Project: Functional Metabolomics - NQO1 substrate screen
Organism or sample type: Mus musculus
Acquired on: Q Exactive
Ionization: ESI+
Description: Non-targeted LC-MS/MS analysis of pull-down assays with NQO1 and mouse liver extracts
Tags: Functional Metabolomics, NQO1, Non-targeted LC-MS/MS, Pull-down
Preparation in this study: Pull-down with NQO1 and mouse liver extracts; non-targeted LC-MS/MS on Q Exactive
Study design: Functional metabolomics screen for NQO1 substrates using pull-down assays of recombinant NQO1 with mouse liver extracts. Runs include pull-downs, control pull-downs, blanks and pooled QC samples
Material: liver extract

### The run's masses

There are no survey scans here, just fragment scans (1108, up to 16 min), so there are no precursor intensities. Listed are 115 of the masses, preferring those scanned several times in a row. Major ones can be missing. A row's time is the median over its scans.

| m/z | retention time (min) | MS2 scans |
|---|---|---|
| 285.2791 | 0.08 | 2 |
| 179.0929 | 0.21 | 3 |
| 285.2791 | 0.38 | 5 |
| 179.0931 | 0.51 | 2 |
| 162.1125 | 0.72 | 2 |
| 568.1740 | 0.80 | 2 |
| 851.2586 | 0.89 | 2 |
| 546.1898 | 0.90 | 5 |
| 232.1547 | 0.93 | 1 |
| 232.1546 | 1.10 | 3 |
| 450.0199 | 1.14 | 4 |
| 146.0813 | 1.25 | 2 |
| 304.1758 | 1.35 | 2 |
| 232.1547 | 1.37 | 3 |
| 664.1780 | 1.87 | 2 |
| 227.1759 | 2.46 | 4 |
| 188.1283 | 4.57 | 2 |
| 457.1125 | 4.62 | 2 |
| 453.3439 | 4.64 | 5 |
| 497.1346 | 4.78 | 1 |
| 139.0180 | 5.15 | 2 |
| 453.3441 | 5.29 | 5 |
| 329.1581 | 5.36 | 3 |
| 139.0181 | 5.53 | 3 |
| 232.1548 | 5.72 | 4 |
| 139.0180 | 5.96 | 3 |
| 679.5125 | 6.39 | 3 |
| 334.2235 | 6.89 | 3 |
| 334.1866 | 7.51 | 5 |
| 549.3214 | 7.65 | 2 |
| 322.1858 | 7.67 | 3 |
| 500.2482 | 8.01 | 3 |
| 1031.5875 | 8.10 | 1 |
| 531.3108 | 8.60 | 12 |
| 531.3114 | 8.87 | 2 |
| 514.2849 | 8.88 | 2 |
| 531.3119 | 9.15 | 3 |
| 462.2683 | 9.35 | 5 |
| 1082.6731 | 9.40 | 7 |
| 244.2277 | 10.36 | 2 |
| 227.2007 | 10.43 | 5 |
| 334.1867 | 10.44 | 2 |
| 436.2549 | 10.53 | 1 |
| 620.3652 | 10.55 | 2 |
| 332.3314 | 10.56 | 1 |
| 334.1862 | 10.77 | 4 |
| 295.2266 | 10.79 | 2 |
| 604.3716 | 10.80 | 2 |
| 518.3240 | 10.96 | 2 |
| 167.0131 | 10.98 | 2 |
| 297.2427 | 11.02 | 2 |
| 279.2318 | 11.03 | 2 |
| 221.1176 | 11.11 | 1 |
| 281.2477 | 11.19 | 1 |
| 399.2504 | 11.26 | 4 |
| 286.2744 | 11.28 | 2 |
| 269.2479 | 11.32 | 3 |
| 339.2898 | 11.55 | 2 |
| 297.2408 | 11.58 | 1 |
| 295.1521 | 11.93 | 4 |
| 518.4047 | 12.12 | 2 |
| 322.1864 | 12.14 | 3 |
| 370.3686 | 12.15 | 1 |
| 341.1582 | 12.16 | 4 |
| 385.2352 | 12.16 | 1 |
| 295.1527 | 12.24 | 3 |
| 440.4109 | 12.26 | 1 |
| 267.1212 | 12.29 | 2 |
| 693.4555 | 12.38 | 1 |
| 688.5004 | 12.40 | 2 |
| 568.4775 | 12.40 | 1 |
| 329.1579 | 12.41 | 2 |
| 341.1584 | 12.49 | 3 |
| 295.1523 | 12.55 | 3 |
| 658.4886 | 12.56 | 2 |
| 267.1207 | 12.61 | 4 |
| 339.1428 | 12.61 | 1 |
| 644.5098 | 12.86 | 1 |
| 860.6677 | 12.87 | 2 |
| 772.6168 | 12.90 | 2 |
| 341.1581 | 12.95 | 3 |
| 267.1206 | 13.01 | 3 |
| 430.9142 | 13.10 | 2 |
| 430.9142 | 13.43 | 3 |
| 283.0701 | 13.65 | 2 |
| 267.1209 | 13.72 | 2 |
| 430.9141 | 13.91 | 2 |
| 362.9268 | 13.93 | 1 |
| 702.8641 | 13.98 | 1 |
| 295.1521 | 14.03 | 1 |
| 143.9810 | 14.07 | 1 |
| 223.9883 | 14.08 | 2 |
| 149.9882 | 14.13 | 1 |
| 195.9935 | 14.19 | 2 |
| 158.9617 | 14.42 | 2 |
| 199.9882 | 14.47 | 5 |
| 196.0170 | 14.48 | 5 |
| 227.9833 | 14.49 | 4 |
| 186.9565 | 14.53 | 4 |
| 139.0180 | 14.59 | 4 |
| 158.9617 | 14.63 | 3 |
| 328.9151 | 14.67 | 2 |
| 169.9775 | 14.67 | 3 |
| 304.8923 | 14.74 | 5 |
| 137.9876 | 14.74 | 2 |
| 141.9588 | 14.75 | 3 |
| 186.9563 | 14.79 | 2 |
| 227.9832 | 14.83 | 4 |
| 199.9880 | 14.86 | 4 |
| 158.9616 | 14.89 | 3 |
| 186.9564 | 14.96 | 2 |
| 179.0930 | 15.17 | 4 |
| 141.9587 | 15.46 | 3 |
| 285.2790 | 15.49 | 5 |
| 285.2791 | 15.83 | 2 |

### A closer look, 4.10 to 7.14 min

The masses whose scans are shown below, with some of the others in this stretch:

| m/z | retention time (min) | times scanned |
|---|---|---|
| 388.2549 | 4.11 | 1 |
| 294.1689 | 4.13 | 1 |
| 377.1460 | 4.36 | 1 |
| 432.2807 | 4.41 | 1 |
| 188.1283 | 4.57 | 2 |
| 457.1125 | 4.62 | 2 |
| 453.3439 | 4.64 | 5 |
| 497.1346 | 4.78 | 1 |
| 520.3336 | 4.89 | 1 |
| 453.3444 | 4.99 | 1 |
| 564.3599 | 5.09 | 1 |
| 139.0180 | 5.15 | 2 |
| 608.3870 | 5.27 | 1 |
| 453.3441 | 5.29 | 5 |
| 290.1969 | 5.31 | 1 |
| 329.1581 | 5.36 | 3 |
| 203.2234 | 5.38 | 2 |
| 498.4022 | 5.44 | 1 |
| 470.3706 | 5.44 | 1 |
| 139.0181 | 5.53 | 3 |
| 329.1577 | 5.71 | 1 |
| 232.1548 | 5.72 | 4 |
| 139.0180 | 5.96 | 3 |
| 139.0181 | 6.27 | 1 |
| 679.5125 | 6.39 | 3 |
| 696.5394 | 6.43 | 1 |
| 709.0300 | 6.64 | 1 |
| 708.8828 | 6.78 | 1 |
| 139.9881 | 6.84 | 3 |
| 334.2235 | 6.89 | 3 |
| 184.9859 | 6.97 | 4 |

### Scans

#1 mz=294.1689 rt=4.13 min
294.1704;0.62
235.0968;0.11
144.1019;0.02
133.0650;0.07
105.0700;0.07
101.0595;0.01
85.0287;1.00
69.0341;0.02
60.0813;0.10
Ion formula C16H24NO4+; adduct and structure open. Class: Fatty Acyls.

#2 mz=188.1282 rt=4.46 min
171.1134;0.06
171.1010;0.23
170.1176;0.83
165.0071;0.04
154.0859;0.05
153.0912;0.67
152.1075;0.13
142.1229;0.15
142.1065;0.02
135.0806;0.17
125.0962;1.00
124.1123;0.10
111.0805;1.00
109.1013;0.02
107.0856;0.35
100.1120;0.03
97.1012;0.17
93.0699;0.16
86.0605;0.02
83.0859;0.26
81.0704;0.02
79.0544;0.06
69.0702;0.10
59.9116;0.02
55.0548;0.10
Ion formula C9H18NO3+; adduct and structure open.

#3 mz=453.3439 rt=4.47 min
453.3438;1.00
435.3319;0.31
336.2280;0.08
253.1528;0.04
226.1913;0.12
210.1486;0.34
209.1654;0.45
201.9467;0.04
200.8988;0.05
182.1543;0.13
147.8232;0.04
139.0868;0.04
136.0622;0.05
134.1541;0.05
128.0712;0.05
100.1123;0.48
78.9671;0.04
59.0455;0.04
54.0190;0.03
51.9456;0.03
Ion formula C24H45N4O4+; adduct and structure open. Class: Lactams.

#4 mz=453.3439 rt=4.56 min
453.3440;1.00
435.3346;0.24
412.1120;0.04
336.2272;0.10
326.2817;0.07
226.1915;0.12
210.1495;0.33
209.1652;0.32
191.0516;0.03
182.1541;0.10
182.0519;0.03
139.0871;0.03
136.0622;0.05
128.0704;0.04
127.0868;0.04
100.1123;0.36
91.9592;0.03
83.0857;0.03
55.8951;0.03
Assigned ions: 435.3346 C24H43N4O3+, 210.1495 C12H20NO2+, 209.1652 C12H21N2O+, 100.1123 C6H14N+. Ion formula C24H45N4O4+; adduct and structure open.

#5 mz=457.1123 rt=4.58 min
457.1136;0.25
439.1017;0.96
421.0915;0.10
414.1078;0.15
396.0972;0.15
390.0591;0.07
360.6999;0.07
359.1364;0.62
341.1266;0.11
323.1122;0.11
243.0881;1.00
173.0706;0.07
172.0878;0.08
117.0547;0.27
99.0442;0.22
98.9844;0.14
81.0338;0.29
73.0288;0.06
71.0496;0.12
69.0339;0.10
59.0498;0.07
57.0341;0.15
Putatively flavin mononucleotide (C17H21N4O9P, [M+H]+): Cc1cc2nc3c(=O)[nH]c(=O)nc-3n(CC(O)C(O)C(O)COP(=O)(O)O)c2cc1C

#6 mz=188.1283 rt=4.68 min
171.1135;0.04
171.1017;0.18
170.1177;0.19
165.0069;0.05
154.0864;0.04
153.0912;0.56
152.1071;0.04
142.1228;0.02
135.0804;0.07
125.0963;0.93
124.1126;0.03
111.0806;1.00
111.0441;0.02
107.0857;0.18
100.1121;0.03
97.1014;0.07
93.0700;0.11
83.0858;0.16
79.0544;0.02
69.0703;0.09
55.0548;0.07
Ion formula C9H18NO3+; adduct and structure open. Class: Lactones.

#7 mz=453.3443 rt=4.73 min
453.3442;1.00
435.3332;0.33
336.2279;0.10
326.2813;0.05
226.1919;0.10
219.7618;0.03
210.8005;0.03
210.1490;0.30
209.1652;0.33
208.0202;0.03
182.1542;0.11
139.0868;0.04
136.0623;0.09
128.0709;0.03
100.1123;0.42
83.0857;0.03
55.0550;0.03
Fragments: 435.3332 C24H43N4O3+, 336.2279 C18H30N3O3+, 210.1490 C12H20NO2+, 209.1652 C12H21N2O+, 182.1542 C11H20NO+, 100.1123 C6H14N+. Ion formula C24H45N4O4+; adduct and structure open. Class: Lactams.

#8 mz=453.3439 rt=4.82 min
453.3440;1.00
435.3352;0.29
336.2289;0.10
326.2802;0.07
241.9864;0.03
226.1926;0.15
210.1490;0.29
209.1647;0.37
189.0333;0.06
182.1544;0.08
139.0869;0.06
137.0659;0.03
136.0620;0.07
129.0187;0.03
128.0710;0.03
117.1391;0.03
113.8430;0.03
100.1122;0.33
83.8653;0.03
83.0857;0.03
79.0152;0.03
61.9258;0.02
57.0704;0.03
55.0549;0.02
Ion formula C24H45N4O4+; adduct and structure open. Class: Lactams.

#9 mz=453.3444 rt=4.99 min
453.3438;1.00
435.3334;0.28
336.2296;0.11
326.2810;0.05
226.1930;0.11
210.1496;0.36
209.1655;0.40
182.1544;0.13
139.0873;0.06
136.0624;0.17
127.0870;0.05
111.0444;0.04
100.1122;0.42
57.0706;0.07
Ion formula C24H45N4O4+; adduct and structure open. Class: Lactams.

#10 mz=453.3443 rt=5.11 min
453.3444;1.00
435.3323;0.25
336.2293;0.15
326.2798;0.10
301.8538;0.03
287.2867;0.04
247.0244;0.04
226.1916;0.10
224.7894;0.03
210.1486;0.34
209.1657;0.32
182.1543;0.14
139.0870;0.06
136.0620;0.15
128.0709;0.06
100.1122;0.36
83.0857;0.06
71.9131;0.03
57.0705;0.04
Fragment formulas: 435.3323 C24H43N4O3+, 210.1486 C12H20NO2+, 209.1657 C12H21N2O+, 100.1122 C6H14N+. Ion formula C24H45N4O4+; adduct and structure open. Class: Lactams.

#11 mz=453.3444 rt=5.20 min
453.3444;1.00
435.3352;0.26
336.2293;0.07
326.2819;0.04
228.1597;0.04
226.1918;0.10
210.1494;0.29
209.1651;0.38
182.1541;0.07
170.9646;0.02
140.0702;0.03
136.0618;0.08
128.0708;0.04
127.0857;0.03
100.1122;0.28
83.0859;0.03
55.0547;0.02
Assigned product ions: 210.1494 C12H20NO2+, 209.1651 C12H21N2O+, 100.1122 C6H14N+. Ion formula C24H45N4O4+; adduct and structure open. Class: Lactams.

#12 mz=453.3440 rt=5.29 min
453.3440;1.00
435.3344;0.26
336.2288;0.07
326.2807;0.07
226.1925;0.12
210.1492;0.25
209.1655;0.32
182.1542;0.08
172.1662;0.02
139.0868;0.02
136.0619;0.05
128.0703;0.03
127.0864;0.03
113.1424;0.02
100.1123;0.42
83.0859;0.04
Ion formula C24H45N4O4+; adduct and structure open. Class: Lactams.

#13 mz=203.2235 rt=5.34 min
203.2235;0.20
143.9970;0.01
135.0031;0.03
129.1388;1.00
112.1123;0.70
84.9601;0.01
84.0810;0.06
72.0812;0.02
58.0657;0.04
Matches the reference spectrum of Spermine. Formula C10H26N4, ion [M+H]+, structure C(CN)CNCCCCNCCCN.

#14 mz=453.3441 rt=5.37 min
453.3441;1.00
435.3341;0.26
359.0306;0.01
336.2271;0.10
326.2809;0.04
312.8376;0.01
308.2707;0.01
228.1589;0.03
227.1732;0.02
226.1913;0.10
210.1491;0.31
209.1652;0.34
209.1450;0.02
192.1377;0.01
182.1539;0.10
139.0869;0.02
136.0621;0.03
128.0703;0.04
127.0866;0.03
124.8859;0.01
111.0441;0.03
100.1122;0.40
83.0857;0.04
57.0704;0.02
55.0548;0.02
Fragments: 209.1652 C12H21N2O+, 100.1122 C6H14N+. Ion formula C24H45N4O4+; adduct and structure open. Class: Lactams.

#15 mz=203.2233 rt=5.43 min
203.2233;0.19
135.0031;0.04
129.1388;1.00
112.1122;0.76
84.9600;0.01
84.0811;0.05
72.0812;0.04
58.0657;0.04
Assigned product ions: 129.1388 C7H17N2+, 84.0811 C5H10N+. Spermine, C10H26N4, [M+H]+, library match (level 2). SMILES NCCCNCCCCNCCCN

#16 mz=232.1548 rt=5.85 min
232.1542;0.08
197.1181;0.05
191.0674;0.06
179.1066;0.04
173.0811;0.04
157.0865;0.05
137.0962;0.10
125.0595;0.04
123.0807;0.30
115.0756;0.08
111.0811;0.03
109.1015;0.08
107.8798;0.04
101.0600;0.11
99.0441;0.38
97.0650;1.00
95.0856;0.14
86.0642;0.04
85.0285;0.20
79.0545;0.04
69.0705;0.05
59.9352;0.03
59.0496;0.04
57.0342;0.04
Likely formula C11H18O4 ([M+NH4]+, ion C11H22NO4+).

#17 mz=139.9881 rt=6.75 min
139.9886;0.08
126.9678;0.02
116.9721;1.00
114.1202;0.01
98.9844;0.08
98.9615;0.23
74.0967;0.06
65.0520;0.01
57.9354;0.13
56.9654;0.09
Likely nickel adduct ion: NiC4H6N2+.

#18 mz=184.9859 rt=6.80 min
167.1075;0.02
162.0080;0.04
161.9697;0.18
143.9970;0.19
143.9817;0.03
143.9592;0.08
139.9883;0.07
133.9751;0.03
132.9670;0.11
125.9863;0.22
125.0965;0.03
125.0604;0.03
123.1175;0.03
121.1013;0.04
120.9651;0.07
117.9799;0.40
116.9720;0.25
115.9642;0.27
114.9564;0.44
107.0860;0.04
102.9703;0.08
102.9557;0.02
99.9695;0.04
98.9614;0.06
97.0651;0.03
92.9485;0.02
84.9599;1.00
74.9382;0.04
Likely inorganic or metal-containing ion.

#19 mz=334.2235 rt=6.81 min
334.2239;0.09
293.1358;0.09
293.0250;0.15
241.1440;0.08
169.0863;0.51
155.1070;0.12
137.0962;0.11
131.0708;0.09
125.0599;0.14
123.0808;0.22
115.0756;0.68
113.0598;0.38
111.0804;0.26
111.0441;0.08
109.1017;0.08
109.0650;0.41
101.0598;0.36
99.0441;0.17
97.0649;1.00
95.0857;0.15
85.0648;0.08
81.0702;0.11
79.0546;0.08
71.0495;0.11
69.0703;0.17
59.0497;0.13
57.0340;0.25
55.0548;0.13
Fragments: 169.0863 C9H13O3+, 115.0756 C6H11O2+, 97.0649 C6H9O+. Likely formula C16H28O6 ([M+NH4]+, ion C16H32NO6+).

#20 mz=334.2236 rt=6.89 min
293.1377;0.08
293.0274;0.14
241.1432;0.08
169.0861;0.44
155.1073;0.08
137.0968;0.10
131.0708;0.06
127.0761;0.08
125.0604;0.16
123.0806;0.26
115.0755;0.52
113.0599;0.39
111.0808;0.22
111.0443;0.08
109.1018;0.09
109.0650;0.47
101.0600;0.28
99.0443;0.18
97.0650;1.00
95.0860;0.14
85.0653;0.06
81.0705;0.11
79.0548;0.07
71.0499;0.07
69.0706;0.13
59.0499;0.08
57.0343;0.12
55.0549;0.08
Assigned ions: 115.0755 C6H11O2+, 97.0650 C6H9O+. Likely formula C16H28O6 ([M+NH4]+, ion C16H32NO6+).

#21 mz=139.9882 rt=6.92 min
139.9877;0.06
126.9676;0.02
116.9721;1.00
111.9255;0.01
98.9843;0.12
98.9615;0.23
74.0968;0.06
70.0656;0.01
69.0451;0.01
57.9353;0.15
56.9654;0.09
Likely inorganic or metal-containing ion.

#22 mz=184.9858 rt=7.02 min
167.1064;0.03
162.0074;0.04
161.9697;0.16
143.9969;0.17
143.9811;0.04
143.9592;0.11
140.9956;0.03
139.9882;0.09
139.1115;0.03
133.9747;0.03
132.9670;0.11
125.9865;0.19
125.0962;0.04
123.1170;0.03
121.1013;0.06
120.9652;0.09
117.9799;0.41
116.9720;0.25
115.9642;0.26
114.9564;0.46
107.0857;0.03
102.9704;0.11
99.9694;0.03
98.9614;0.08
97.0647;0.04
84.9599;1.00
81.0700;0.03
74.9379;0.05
Likely inorganic or metal-containing ion.

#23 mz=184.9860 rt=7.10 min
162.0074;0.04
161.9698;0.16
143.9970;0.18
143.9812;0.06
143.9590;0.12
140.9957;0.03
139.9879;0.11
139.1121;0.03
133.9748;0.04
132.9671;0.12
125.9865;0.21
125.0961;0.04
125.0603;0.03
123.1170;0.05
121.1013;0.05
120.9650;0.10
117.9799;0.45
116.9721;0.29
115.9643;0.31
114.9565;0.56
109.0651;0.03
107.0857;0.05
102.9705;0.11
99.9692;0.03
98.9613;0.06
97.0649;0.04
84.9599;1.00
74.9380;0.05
Likely inorganic or metal-containing ion.

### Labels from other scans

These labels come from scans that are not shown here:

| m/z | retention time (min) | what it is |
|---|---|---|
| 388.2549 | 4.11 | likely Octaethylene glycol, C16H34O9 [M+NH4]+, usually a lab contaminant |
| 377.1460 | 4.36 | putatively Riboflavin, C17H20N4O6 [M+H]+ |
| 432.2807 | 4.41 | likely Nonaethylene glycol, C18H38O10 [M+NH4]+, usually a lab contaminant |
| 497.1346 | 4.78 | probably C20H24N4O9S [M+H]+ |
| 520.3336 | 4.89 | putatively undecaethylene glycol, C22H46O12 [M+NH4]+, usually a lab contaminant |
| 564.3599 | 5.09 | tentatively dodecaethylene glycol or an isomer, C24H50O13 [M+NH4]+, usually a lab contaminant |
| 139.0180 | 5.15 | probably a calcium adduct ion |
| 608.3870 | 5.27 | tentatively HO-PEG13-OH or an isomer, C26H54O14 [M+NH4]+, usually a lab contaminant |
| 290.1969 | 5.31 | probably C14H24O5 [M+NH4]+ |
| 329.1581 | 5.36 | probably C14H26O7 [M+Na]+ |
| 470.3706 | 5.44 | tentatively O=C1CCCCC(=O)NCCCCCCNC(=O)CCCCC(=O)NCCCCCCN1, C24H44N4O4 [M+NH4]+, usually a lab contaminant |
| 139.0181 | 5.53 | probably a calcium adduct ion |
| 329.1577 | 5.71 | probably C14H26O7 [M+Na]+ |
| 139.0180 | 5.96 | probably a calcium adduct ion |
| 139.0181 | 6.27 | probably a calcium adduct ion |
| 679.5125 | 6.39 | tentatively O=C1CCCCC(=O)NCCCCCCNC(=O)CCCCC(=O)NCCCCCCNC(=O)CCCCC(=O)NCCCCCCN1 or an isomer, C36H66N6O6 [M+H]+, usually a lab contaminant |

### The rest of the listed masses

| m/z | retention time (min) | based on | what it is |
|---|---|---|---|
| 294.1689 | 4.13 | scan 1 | C16H24NO4+ |
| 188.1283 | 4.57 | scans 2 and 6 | C9H18NO3+ |
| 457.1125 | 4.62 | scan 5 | putatively flavin mononucleotide, C17H21N4O9P [M+H]+ |
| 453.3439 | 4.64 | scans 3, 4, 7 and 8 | C24H45N4O4+ |
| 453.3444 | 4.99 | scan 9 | C24H45N4O4+ |
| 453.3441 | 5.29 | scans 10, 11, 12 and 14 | C24H45N4O4+ |
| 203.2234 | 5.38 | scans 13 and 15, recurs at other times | putatively Spermine, C10H26N4 [M+H]+ (perhaps background, or a peak's tail) |
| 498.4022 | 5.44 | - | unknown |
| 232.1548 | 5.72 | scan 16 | probably C11H18O4 [M+NH4]+ |
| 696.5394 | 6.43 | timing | probably [M+NH4]+ of the molecule that gives 679.5125 (C36H66N6O6), usually a lab contaminant |
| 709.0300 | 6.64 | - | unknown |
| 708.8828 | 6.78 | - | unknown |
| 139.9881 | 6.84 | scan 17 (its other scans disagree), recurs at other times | probably a nickel adduct ion (perhaps background, or a peak's tail) |
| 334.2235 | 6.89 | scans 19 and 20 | probably C16H28O6 [M+NH4]+ |
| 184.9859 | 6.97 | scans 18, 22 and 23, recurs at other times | probably an inorganic or metal-containing ion (perhaps background, or a peak's tail) |

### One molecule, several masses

- At 6.39 min, 2 masses probably come from one molecule, tentatively O=C1CCCCC(=O)NCCCCCCNC(=O)CCCCC(=O)NCCCCCCNC(=O)CCCCC(=O)NCCCCCCN1 or an isomer (C36H66N6O6), usually a lab contaminant: 679.5125 [M+H]+ and 696.5394 [M+NH4]+.